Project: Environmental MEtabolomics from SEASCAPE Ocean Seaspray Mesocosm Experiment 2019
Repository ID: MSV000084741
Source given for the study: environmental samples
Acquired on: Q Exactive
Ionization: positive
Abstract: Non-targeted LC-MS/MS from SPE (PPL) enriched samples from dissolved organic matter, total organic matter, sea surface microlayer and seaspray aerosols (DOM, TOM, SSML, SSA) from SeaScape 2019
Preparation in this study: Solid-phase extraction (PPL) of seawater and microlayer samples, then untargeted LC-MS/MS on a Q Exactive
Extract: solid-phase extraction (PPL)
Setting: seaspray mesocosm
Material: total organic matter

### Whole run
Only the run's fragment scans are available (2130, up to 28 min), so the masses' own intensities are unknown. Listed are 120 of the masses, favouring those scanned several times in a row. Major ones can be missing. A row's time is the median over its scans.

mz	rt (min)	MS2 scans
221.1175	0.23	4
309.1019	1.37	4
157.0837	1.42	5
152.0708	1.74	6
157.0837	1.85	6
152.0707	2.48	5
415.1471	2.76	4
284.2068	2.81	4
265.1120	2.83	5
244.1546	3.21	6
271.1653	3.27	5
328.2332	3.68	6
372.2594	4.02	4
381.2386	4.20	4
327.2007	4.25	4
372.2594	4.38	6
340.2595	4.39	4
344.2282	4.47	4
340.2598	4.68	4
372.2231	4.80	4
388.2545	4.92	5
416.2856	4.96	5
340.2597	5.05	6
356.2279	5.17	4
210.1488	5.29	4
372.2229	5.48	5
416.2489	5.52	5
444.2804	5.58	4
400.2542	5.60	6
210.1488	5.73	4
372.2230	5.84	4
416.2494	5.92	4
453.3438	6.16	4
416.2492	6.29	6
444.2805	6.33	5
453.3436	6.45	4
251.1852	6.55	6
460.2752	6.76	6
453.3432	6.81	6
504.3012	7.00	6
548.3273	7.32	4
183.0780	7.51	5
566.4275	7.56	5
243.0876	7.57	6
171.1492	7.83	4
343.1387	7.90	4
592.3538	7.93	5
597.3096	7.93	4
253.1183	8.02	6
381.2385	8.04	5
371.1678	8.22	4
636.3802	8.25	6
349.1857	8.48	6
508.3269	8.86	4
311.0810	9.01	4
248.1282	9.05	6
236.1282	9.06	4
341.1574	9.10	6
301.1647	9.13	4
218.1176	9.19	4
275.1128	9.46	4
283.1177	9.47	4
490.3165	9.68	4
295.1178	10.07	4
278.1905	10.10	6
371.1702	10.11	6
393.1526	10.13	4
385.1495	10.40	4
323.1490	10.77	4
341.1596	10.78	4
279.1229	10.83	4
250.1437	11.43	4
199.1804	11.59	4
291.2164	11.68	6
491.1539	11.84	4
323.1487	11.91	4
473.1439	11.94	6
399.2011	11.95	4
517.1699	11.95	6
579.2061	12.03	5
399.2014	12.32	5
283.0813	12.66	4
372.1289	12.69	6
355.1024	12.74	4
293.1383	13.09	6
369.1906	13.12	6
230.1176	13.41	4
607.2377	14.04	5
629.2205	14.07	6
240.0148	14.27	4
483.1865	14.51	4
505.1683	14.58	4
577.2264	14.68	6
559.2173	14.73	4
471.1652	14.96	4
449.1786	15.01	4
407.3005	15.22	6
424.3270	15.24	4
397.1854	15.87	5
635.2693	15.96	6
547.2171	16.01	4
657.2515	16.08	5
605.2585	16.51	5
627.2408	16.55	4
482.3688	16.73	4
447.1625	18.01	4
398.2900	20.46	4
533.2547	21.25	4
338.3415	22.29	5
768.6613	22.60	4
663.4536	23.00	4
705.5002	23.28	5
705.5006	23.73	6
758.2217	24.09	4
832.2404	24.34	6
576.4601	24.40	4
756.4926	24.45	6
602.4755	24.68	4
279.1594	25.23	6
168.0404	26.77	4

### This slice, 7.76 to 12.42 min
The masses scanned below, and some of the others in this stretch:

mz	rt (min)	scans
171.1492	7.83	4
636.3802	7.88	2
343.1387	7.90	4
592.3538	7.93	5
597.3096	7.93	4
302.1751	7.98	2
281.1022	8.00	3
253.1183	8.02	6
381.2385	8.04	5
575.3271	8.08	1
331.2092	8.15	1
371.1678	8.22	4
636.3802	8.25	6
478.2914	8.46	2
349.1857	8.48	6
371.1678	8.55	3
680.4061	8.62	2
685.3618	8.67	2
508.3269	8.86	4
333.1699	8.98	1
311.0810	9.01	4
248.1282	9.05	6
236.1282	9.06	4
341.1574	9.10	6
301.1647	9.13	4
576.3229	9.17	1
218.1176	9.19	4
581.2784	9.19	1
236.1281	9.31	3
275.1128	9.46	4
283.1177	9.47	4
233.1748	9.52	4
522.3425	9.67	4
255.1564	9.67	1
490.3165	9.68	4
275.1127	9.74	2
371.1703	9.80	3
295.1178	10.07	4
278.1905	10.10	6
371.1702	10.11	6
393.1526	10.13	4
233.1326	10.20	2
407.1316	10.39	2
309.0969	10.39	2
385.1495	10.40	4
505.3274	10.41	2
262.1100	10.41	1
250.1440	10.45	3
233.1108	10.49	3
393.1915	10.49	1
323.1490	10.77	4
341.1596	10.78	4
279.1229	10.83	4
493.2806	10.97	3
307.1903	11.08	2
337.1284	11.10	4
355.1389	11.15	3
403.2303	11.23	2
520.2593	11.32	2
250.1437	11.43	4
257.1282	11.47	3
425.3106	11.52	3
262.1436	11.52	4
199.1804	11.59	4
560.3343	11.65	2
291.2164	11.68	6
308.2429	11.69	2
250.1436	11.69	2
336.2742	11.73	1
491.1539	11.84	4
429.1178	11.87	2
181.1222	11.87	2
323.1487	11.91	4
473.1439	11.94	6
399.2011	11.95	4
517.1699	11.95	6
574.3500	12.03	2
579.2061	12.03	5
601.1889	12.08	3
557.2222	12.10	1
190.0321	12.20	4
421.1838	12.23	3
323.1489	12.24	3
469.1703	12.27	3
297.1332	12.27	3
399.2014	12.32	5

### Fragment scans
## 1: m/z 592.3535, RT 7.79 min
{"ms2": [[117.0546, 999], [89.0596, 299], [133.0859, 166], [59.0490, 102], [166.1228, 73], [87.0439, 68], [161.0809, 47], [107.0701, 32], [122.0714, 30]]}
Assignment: [M+NH4]+ of C25H50O14, probably COC(=O)COCCOCCOCCOCCOCCOCCOCCOCCOCCOCCOCCO. (p = 0.73). Class: Carboxylic acids and derivatives.
Ranked candidates for C25H50O14 [M+NH4]+: COC(=O)COCCOCCOCCOCCOCCOCCOCCOCCOCCOCCOCCO (0.73); other (0.27)
Peak assignments: 166.1228 C10H16NO+; 161.0809 C7H13O4+; 133.0859 C6H13O3+ from *CCOCCOCCO; 117.0546 C5H9O3+; 89.0596 C4H9O2+ from *CCOCCO; 87.0439 C4H7O2+; 59.0490 C3H7O+

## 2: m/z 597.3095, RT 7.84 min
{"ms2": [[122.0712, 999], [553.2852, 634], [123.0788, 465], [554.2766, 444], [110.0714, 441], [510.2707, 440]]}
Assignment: Appears at about the same time as scan 1, and together they fit one molecule, C25H50O14, as [M+NH4]+ there and [M+Na]+ here. So this ion is probably C25H50NaO14+.

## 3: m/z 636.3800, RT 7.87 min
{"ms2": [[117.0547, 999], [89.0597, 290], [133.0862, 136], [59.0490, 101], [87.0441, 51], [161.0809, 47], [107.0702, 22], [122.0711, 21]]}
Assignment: [M+NH4]+ of C27H54O15, probably COC(=O)COCCOCCOCCOCCOCCOCCOCCOCCOCCOCCOCCOCCO. (p = 0.74). Class: Carboxylic acids and derivatives.
Ranked candidates for C27H54O15 [M+NH4]+: COC(=O)COCCOCCOCCOCCOCCOCCOCCOCCOCCOCCOCCOCCO (0.74); O=C(O)CCOCCOCCOCCOCCOCCOCCOCCOCCOCCOCCOCCOCCO (0.06); other (0.20)
Peak assignments: 161.0809 C7H13O4+; 133.0862 C6H13O3+ from *CCOCCOCCO; 117.0547 C5H9O3+; 89.0597 C4H9O2+ from *CCOCCO; 87.0441 C4H7O2+; 59.0490 C3H7O+

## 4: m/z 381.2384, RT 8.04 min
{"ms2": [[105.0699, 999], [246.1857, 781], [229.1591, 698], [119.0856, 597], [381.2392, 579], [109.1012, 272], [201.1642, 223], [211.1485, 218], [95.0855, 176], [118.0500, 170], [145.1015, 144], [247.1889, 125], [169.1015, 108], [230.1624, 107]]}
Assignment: Candidate ion formulas, none certain: C20H33N2O5+, score 0.66. If right, neutral C20H32N2O5, [M+H]+. Assuming C20H33N2O5+: peaks explained: 246.1857 C16H24NO+, 229.1591 C16H21O+, 201.1642 C15H21+, 169.1015 C13H13+, 145.1015 C11H13+, 119.0856 C9H11+, 118.0500 C4H8NO3+, 109.1012 C8H13+, 105.0699 C8H9+, 95.0855 C7H11+. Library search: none.

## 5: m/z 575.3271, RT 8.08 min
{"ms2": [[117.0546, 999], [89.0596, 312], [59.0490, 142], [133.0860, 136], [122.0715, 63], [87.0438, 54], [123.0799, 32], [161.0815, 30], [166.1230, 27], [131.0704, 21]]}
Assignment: [M+H]+ of C25H50O14; best candidate, uncertain: COC(=O)COCCOCCOCCOCCOCCOCCOCCOCCOCCOCCOCCO. (p = 0.68). Class: Carboxylic acids and derivatives.
Ranked candidates for C25H50O14 [M+H]+: COC(=O)COCCOCCOCCOCCOCCOCCOCCOCCOCCOCCOCCO (0.68); other (0.32)
Peak assignments: 133.0860 C6H13O3+; 117.0546 C5H9O3+; 89.0596 C4H9O2+; 87.0438 C4H7O2+; 59.0490 C3H7O+

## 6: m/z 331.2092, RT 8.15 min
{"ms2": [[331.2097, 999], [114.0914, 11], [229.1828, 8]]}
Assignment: The ion is C15H32NaO6+. Another ion of the same compound would help confirm this.

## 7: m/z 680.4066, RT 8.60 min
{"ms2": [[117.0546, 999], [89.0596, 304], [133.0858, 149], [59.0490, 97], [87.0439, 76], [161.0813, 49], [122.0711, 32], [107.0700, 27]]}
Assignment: [M+NH4]+ of C29H58O16; best candidate, uncertain: COC(=O)COCCOCCOCCOCCOCCOCCOCCOCCOCCOCCOCCOCCOCCO. (p = 0.68). Class: Carboxylic acids and derivatives.
Ranked candidates for C29H58O16 [M+NH4]+: COC(=O)COCCOCCOCCOCCOCCOCCOCCOCCOCCOCCOCCOCCOCCO (0.68); O=C(O)CCOCCOCCOCCOCCOCCOCCOCCOCCOCCOCCOCCOCCOCCO (0.03); other (0.29)
Peak assignments: 161.0813 C7H13O4+; 133.0858 C6H13O3+; 117.0546 C5H9O3+; 89.0596 C4H9O2+; 87.0439 C4H7O2+; 59.0490 C3H7O+

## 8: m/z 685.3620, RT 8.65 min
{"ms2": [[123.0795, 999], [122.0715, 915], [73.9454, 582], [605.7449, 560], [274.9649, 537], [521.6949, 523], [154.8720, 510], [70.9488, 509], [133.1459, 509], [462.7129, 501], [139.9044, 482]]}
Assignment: Elutes with scan 7, and together they fit one molecule, C29H58O16, as [M+NH4]+ there and [M+Na]+ here. That would make the ion C29H58NaO16+.

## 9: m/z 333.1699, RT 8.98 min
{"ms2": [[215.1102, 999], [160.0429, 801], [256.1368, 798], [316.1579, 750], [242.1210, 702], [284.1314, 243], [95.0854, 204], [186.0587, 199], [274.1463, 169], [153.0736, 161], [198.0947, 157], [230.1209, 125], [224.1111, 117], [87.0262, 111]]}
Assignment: Small ions: 95.0854 C7H11+. Formula: undetermined. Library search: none.

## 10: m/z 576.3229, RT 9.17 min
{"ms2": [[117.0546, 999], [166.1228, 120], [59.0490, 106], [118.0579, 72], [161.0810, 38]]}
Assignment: [M+NH4]+ of C24H46O14; best candidate, uncertain: COC(=O)COCCOCCOCCOCCOCCOCCOCCOCCOCCOCC(=O)OC. (p = 0.57). Class: Carboxylic acids and derivatives.
Ranked candidates for C24H46O14 [M+NH4]+: COC(=O)COCCOCCOCCOCCOCCOCCOCCOCCOCCOCC(=O)OC (0.57); O=C(O)CCOCCOCCOCCOCCOCCOCCOCCOCCOCCOCCC(=O)O (0.08); other (0.35)
Peak assignments: 166.1228 C10H16NO+; 117.0546 C5H9O3+; 59.0490 C3H7O+

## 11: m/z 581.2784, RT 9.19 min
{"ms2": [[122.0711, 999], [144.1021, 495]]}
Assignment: Comes out with scan 10, and the two masses fit one molecule, C24H46O14, as [M+NH4]+ there and [M+Na]+ here. [M+Na]+ of C24H46O14; best candidate, uncertain: COC(=O)COCCOCCOCCOCCOCCOCCOCCOCCOCCOCC(=O)OC. (p = 0.51) Class: Carboxylic acids and derivatives. Another ion of the same compound would help confirm this.

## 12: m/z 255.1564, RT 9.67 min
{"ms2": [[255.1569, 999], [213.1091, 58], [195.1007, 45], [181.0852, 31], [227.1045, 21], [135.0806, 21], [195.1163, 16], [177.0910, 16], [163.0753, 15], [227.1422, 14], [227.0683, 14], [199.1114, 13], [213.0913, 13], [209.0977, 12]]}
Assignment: Precursor loses C3H6 to 213.1091. Formula: undetermined. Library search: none.

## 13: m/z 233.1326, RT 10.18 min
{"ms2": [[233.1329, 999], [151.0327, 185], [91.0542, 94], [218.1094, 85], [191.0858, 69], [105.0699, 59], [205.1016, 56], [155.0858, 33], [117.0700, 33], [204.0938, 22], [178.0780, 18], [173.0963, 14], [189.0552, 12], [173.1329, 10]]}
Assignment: Ion formula probably C18H17+. (p = 0.81).
Peak assignments: 233.1329 C18H17+ (precursor); 218.1094 C17H14+•; 205.1016 C16H13+ (loss of C2H4); 204.0938 C16H12+•; 191.0858 C15H11+ (loss of C3H6); 155.0858 C12H11+ (loss of C6H6); 117.0700 C9H9+ (loss of C9H8); 105.0699 C8H9+ (loss of C10H8); 91.0542 C7H7+ (loss of C11H10)

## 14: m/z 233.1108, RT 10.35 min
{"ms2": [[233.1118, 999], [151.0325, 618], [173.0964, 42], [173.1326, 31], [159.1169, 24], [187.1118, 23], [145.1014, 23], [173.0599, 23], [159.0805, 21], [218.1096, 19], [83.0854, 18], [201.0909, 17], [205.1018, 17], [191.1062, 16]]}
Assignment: [M+H]+ of C13H16N2S; a weak lead is N-Cyclohexyl-1,3-benzothiazol-2-amine, c1ccc2sc(NC3CCCCC3)nc2c1 or something close to it. A better scan would help confirm this. (p = 0.54).
Ranked candidates for C13H16N2S [M+H]+: N-Cyclohexyl-1,3-benzothiazol-2-amine, c1ccc2sc(NC3CCCCC3)nc2c1 (0.31); 3-cyclohexyl-1H-benzimidazole-2-thione, S=c1[nH]c2ccccc2n1C1CCCCC1 (0.03); other (0.66)
Peak assignments: 233.1118 C13H17N2S+ (precursor); 173.1326 C13H17+ (loss of N2S); 151.0325 C7H7N2S+ (loss of C6H10)

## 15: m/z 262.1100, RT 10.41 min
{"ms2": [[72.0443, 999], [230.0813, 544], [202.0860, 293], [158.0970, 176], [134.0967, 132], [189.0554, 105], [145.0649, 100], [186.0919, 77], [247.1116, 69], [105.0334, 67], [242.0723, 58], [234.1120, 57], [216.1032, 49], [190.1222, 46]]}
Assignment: Small ions: 134.0967 C9H12N+, 72.0443 C3H6NO+. Formula: undetermined. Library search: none.

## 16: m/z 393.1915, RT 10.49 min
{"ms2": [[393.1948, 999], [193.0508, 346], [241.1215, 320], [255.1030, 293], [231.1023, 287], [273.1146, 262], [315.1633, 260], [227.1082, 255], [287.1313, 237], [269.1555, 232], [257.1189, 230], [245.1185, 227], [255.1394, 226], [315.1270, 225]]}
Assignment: The ion is C21H29O7+. A better scan would help confirm this.

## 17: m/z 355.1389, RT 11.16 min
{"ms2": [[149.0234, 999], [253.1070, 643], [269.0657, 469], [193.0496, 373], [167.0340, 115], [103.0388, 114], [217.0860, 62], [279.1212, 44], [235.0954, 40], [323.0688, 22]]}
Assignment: Ion C17H23O8+, likely [M+H]+ of C17H22O8; structure open. (p = 0.89). Class: Benzene and substituted derivatives.
Peak assignments: 269.0657 C12H13O7+ (loss of C5H10O); 253.1070 C13H17O5+ (loss of C4H6O3); 217.0860 C13H13O3+ (loss of C4H10O5); 193.0496 C10H9O4+ (loss of C7H14O4); 167.0340 C8H7O4+ (loss of C9H16O4); 149.0234 C8H5O3+; 103.0388 C4H7O3+

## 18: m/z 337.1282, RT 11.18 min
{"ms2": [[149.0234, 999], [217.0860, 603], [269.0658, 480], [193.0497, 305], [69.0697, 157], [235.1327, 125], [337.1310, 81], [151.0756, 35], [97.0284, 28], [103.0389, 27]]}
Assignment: Ion C17H21O7+, likely [M+H]+ of C17H20O7; structure open. (p = 0.79). Class: Benzene and substituted derivatives.
Peak assignments: 337.1310 C17H21O7+ (precursor); 269.0658 C12H13O7+ (loss of C5H8); 235.1327 C14H19O3+ (loss of C3H2O4); 217.0860 C13H13O3+ (loss of C4H8O4); 193.0497 C10H9O4+ (loss of C7H12O3); 149.0234 C8H5O3+ (loss of C9H16O4); 69.0697 C5H9+

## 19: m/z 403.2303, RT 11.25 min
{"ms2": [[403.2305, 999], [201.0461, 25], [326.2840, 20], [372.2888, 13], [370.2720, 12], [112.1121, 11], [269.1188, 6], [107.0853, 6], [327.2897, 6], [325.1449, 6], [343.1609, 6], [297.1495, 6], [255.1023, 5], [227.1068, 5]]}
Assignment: Ion formula probably C24H35O3S+. A better scan would help confirm this.

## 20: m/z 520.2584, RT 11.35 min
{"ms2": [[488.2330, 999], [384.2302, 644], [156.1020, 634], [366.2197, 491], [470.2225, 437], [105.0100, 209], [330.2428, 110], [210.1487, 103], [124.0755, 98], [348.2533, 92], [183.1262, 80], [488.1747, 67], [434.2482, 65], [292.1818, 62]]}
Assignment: Ion formula probably C26H44Cl2NO5+. (p = 0.67).
Peak assignments: 488.2330 C25H40Cl2NO4+ (loss of CH4O); 470.2225 C25H38Cl2NO3+; 384.2302 C21H35ClNO3+ (loss of C5H9ClO2); 366.2197 C21H33ClNO2+ (loss of C5H11ClO3); 348.2533 C21H34NO3+ (loss of C5H10Cl2O2); 292.1818 C18H27ClN+; 210.1487 C12H20NO2+; 156.1020 C8H14NO2+; 124.0755 C7H10NO+; 105.0100 C4H6ClO+

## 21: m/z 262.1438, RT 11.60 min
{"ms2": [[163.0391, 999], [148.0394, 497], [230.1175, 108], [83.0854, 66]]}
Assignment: [M+H]+ of C15H19NO3, probably methyl 2-(cyclohexylcarbamoyl)benzoate, COC(=O)c1ccccc1C(=O)NC1CCCCC1. (p = 0.71). Class: Benzene and substituted derivatives.
Ranked candidates for C15H19NO3 [M+H]+: methyl 2-(cyclohexylcarbamoyl)benzoate, COC(=O)c1ccccc1C(=O)NC1CCCCC1 (0.71); other (0.29)
Peak assignments: 230.1175 C14H16NO2+ (loss of CH4O); 163.0391 C9H7O3+ from *C(=O)c1ccccc1C(=O)OC; 148.0394 C8H6NO2+ (loss of C7H14O); 83.0854 C6H11+ from *C1CCCCC1

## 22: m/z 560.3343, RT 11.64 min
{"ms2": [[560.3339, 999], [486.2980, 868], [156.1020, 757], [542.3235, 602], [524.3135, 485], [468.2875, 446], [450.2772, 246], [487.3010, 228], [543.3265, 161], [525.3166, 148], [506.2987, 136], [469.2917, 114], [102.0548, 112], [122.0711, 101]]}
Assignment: Precursor loses H2O to 542.3235, 2 H2O to 524.3135. Small ions: 156.1020 C8H14NO2+, 122.0711 C6H8N3+, 102.0548 C4H8NO2+. Formula: undetermined. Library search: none.

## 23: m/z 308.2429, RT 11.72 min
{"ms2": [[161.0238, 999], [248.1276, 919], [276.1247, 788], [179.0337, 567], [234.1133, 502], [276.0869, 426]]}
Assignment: Ion formula probably C15H34NO5+. Another ion of the same compound would help confirm this.

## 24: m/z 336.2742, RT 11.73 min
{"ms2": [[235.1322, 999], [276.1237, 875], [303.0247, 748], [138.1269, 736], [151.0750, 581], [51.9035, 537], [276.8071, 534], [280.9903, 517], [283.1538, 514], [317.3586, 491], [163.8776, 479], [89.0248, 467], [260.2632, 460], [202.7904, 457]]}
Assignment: The ion is C17H38NO5+. A better scan would help confirm this.

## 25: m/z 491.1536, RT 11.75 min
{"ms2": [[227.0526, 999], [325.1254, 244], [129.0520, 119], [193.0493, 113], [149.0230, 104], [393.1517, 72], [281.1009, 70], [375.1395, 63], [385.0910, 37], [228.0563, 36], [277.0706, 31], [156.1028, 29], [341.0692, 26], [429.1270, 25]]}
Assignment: Ion C22H28NaO11+, likely [M+Na]+ of C22H28O11; structure open. A better scan would help confirm this. (p = 0.89).
Peak assignments: 393.1517 C18H26NaO8+ (loss of C4H2O3); 325.1254 C14H22NaO7+ (loss of C8H6O4); 227.0526 C8H12NaO6+; 193.0493 C10H9O4+; 149.0230 C8H5O3+; 129.0520 C4H10NaO3+

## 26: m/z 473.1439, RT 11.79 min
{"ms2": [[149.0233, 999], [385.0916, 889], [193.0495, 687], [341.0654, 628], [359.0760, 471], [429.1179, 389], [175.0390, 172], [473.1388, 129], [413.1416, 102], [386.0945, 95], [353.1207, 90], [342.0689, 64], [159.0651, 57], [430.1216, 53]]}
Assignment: [M+H]+ of C24H24O10; a weak lead is O=C1OCCOCCOC(=O)c2cccc(c2)C(=O)OCCOCCOC(=O)c2cccc1c2 or something close to it. (p = 0.52). Class: Carboxylic acids and derivatives.
Peak assignments: 473.1388 C24H25O10+ (precursor); 429.1179 C22H21O9+ (loss of C2H4O); 385.0916 C20H17O8+ (loss of C4H8O2); 359.0760 C18H15O8+ (loss of C6H10O2); 341.0654 C18H13O7+ (loss of C6H12O3); 193.0495 C10H9O4+; 175.0390 C10H7O3+; 159.0651 C7H11O4+; 149.0233 C8H5O3+

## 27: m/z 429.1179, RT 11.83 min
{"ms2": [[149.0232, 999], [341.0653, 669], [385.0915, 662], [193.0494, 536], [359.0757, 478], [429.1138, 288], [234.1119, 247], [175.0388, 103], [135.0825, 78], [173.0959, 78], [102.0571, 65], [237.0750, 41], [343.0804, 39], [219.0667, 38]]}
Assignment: Ion C22H21O9+, likely [M+H]+ of C22H20O9; structure open. (p = 0.85). Class: Carboxylic acids and derivatives.
Ranked candidates for C22H20O9 [M+H]+: O=C1OCCOCCOC(=O)c2cccc(c2)C(=O)OCCOC(=O)c2cccc1c2 (0.27); O=C1OCCOCCOC(=O)c2ccc(cc2)C(=O)OCCOC(=O)c2ccc1cc2 (0.27); other (0.46)
Peak assignments: 429.1138 C22H21O9+ (precursor); 385.0915 C20H17O8+ (loss of C2H4O); 359.0757 C18H15O8+ (loss of C4H6O); 341.0653 C18H13O7+ (loss of C4H8O2); 237.0750 C12H13O5+ (loss of C10H8O4); 193.0494 C10H9O4+; 175.0388 C10H7O3+; 173.0959 C12H13O+; 149.0232 C8H5O3+

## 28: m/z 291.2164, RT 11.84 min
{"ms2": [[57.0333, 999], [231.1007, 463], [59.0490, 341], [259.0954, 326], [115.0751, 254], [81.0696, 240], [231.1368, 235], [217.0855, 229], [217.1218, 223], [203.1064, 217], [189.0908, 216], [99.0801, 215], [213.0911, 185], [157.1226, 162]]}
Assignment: Ion C15H31O5+, likely [M+H]+ of C15H30O5; structure open.

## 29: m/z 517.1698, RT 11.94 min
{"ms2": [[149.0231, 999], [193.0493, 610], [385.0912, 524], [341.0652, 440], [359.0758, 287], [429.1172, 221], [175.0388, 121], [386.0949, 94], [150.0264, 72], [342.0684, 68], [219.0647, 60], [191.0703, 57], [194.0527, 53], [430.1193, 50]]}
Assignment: Ion C26H29O11+, likely [M+H]+ of C26H28O11; structure open. (p = 0.90). Class: Carboxylic acids and derivatives.
Ranked candidates for C26H28O11 [M+H]+: O=C1OCCOCCOCCOC(=O)c2ccc(cc2)C(=O)OCCOCCOC(=O)c2ccc1cc2 (in silico) (0.09); O=C1OCCOCCOCCOCCOC(=O)c2ccc(cc2)C(=O)OCCOC(=O)c2ccc1cc2 (in silico) (0.03); other (0.88)
Peak assignments: 429.1172 C22H21O9+ (loss of C4H8O2); 385.0912 C20H17O8+ (loss of C6H12O3); 359.0758 C18H15O8+ (loss of C8H14O3); 341.0652 C18H13O7+ (loss of C8H16O4); 219.0647 C12H11O4+; 193.0493 C10H9O4+; 191.0703 C11H11O3+; 175.0388 C10H7O3+; 149.0231 C8H5O3+

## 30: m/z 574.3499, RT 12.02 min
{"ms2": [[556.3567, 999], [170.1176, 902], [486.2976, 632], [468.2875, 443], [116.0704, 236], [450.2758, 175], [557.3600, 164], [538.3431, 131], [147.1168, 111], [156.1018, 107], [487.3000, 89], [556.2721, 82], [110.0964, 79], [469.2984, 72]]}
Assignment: Small ions: 170.1176 C9H16NO2+, 156.1018 C8H14NO2+, 147.1168 C11H15+, 116.0704 C5H10NO2+, 110.0964 C7H12N+. Formula: undetermined. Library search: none.

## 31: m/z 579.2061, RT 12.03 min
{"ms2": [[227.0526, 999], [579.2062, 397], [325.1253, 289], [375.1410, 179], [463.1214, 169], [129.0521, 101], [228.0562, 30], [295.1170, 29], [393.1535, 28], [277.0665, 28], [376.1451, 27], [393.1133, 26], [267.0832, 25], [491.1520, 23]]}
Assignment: Ion C26H36NaO13+, likely [M+Na]+ of C26H36O13; structure open. A better scan would help confirm this. (p = 0.78).
Peak assignments: 579.2062 C26H36NaO13+ (precursor); 463.1214 C20H24NaO11+ (loss of C6H12O2); 375.1410 C18H24NaO7+; 325.1253 C14H22NaO7+; 227.0526 C8H12NaO6+; 129.0521 C4H10NaO3+

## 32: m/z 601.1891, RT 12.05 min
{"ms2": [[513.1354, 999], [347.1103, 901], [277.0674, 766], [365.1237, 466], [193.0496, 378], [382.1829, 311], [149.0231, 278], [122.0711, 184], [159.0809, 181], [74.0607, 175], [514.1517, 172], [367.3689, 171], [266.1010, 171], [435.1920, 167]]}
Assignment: Elutes with scan 31, and the two masses fit one molecule, C26H36O13, as [M+Na]+ there and [M+2Na-H]+ here. From this scan alone: Ion C28H34NaO13+, likely [M+Na]+ of C28H34O13; structure open. A better scan would help confirm this. (p = 0.90).
Ranked candidates for C28H34O13 [M+Na]+: O=C(OCCOCCO)c1ccccc1C(=O)OCCOCCOC(=O)c1ccccc1C(=O)OCCOCCO (0.20); O=C(OCCOCCO)c1ccc(C(=O)OCCOCCOC(=O)c2ccc(C(=O)OCCOCCO)cc2)cc1 (in silico) (0.12); O=C(OCCOCCO)c1cccc(C(=O)OCCOCCOC(=O)c2cccc(C(=O)OCCOCCO)c2)c1 (in silico) (0.03); other (0.65)
Peak assignments: 513.1354 C24H26NaO11+ (loss of C4H8O2); 365.1237 C18H21O8+; 347.1103 C16H20NaO7+; 277.0674 C12H14NaO6+; 193.0496 C10H9O4+; 159.0809 C11H11O+; 149.0231 C8H5O3+

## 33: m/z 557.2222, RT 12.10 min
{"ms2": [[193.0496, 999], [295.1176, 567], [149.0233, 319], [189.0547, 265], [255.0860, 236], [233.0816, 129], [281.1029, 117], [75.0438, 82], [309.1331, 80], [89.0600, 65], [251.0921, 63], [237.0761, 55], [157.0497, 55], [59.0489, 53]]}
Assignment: Appears at about the same time as scan 31, and the two masses fit one molecule, C26H36O13, as [M+Na]+ there and [M+H]+ here. The ion is then C26H37O13+.
Peak assignments: 309.1331 C16H21O6+; 295.1176 C15H19O6+; 281.1029 C14H17O6+; 255.0860 C12H15O6+; 251.0921 C13H15O5+; 237.0761 C12H13O5+; 233.0816 C13H13O4+; 193.0496 C10H9O4+; 189.0547 C11H9O3+; 157.0497 C7H9O4+; 149.0233 C8H5O3+; 89.0600 C4H9O2+; 75.0438 C3H7O2+; 59.0489 C3H7O+

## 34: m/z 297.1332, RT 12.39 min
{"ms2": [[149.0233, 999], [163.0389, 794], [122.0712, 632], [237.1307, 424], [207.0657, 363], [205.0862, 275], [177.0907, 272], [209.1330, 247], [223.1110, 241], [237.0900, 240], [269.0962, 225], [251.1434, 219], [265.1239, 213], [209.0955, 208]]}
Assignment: Small ions: 122.0712 C6H8N3+. Formula: undetermined. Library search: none.

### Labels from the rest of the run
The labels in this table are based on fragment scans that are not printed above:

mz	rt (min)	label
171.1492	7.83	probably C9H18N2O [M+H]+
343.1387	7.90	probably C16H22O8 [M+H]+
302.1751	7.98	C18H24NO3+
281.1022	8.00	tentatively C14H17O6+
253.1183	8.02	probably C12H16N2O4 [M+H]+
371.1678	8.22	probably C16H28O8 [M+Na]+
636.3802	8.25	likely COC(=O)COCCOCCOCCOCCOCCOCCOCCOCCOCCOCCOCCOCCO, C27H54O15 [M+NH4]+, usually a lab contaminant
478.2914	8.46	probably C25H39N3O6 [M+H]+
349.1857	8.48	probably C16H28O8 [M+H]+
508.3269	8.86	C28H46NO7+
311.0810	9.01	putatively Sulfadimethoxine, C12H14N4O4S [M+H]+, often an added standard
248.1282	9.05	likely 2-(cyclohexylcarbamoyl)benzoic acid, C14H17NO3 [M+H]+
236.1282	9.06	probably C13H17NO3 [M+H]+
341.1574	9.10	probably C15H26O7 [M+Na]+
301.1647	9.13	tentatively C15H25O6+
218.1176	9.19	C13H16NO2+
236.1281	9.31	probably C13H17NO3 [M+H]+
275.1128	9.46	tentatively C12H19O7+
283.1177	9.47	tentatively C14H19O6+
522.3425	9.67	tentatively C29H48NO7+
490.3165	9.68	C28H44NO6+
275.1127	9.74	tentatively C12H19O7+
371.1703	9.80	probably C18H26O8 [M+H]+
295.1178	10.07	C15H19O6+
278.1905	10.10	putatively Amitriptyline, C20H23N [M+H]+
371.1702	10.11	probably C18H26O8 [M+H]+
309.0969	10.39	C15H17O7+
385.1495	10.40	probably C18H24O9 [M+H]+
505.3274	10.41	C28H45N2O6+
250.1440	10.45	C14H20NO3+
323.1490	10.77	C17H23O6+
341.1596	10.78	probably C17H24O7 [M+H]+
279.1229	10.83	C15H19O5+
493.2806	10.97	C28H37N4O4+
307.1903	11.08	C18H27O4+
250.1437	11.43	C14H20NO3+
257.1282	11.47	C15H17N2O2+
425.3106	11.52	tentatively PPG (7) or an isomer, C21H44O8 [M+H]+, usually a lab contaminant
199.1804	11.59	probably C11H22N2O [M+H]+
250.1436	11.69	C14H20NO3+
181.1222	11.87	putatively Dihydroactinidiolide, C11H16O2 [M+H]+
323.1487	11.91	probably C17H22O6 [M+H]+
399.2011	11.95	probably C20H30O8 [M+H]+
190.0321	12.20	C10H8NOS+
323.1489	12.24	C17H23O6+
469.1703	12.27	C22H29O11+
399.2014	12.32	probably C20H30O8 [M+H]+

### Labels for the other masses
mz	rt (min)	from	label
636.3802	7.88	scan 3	likely COC(=O)COCCOCCOCCOCCOCCOCCOCCOCCOCCOCCOCCOCCO, C27H54O15 [M+NH4]+, usually a lab contaminant
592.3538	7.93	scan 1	likely COC(=O)COCCOCCOCCOCCOCCOCCOCCOCCOCCOCCOCCO, C25H50O14 [M+NH4]+, usually a lab contaminant
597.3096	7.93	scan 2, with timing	probably [M+Na]+ of the molecule that gives 592.3538 (likely COC(=O)COCCOCCOCCOCCOCCOCCOCCOCCOCCOCCOCCO), usually a lab contaminant
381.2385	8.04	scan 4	unknown
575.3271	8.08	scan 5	tentatively COC(=O)COCCOCCOCCOCCOCCOCCOCCOCCOCCOCCOCCO, C25H50O14 [M+H]+, usually a lab contaminant
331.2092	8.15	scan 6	probably C15H32NaO6+
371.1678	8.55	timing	probably [M+Na]+ of the molecule that gives 349.1857 (C16H28O8)
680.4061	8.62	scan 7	tentatively COC(=O)COCCOCCOCCOCCOCCOCCOCCOCCOCCOCCOCCOCCOCCO, C29H58O16 [M+NH4]+, usually a lab contaminant
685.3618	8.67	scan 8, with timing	probably [M+Na]+ of the molecule that gives 680.4061 (C29H58O16), usually a lab contaminant
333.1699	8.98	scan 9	unknown
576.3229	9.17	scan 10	tentatively COC(=O)COCCOCCOCCOCCOCCOCCOCCOCCOCCOCC(=O)OC, C24H46O14 [M+NH4]+, usually a lab contaminant
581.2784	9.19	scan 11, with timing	probably [M+Na]+ of the molecule that gives 576.3229 (tentatively COC(=O)COCCOCCOCCOCCOCCOCCOCCOCCOCCOCC(=O)OC), usually a lab contaminant
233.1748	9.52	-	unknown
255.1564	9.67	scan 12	unknown
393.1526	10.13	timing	probably [M+Na]+ of the molecule that gives 371.1702 (C18H26O8)
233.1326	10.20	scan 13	tentatively C18H17+
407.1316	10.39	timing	probably [M+Na]+ of the molecule that gives 385.1495 (C18H24O9)
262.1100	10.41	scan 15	unknown
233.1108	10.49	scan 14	tentatively N-Cyclohexyl-1,3-benzothiazol-2-amine or an isomer, C13H16N2S [M+H]+, usually a lab contaminant
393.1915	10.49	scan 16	probably C21H29O7+
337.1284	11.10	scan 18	probably C17H20O7 [M+H]+
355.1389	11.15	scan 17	probably C17H22O8 [M+H]+
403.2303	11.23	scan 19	tentatively C24H35O3S+
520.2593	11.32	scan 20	tentatively C26H44Cl2NO5+
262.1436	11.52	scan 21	likely methyl 2-(cyclohexylcarbamoyl)benzoate, C15H19NO3 [M+H]+
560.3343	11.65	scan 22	unknown
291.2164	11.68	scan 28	probably C15H30O5 [M+H]+
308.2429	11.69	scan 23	tentatively C15H34NO5+
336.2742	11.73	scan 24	probably C17H38NO5+
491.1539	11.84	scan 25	probably C22H28O11 [M+Na]+
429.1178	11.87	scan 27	probably C22H20O9 [M+H]+
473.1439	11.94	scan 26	tentatively O=C1OCCOCCOC(=O)c2cccc(c2)C(=O)OCCOCCOC(=O)c2cccc1c2 or an isomer, C24H24O10 [M+H]+, usually a lab contaminant
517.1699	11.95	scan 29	probably C26H28O11 [M+H]+
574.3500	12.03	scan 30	unknown
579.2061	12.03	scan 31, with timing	probably [M+Na]+ of the molecule that gives 557.2222 (C26H36O13)
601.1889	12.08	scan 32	probably C28H34O13 [M+Na]+
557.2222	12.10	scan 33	probably C26H36O13 [M+H]+
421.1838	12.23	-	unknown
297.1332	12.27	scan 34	unknown

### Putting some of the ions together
- At 7.93 min, 2 masses probably come from one molecule, likely COC(=O)COCCOCCOCCOCCOCCOCCOCCOCCOCCOCCOCCO (C25H50O14), usually a lab contaminant: 592.3538 [M+NH4]+ and 597.3096 [M+Na]+.
- At 8.48 min, 2 masses probably come from one molecule, C16H28O8: 349.1857 [M+H]+ and 371.1678 [M+Na]+.
- At 8.62 min, 2 masses probably come from one molecule, tentatively COC(=O)COCCOCCOCCOCCOCCOCCOCCOCCOCCOCCOCCOCCOCCO (C29H58O16), usually a lab contaminant: 680.4061 [M+NH4]+ and 685.3618 [M+Na]+.
- At 9.17 min, 2 masses probably come from one molecule, tentatively COC(=O)COCCOCCOCCOCCOCCOCCOCCOCCOCCOCC(=O)OC (C24H46O14), usually a lab contaminant: 576.3229 [M+NH4]+ and 581.2784 [M+Na]+.
- At 10.11 min, 2 masses probably come from one molecule, C18H26O8: 371.1702 [M+H]+ and 393.1526 [M+Na]+.
- At 10.40 min, 2 masses probably come from one molecule, C18H24O9: 385.1495 [M+H]+ and 407.1316 [M+Na]+.
- At 12.10 min, 2 masses probably come from one molecule, C26H36O13: 557.2222 [M+H]+ and 579.2061 [M+Na]+.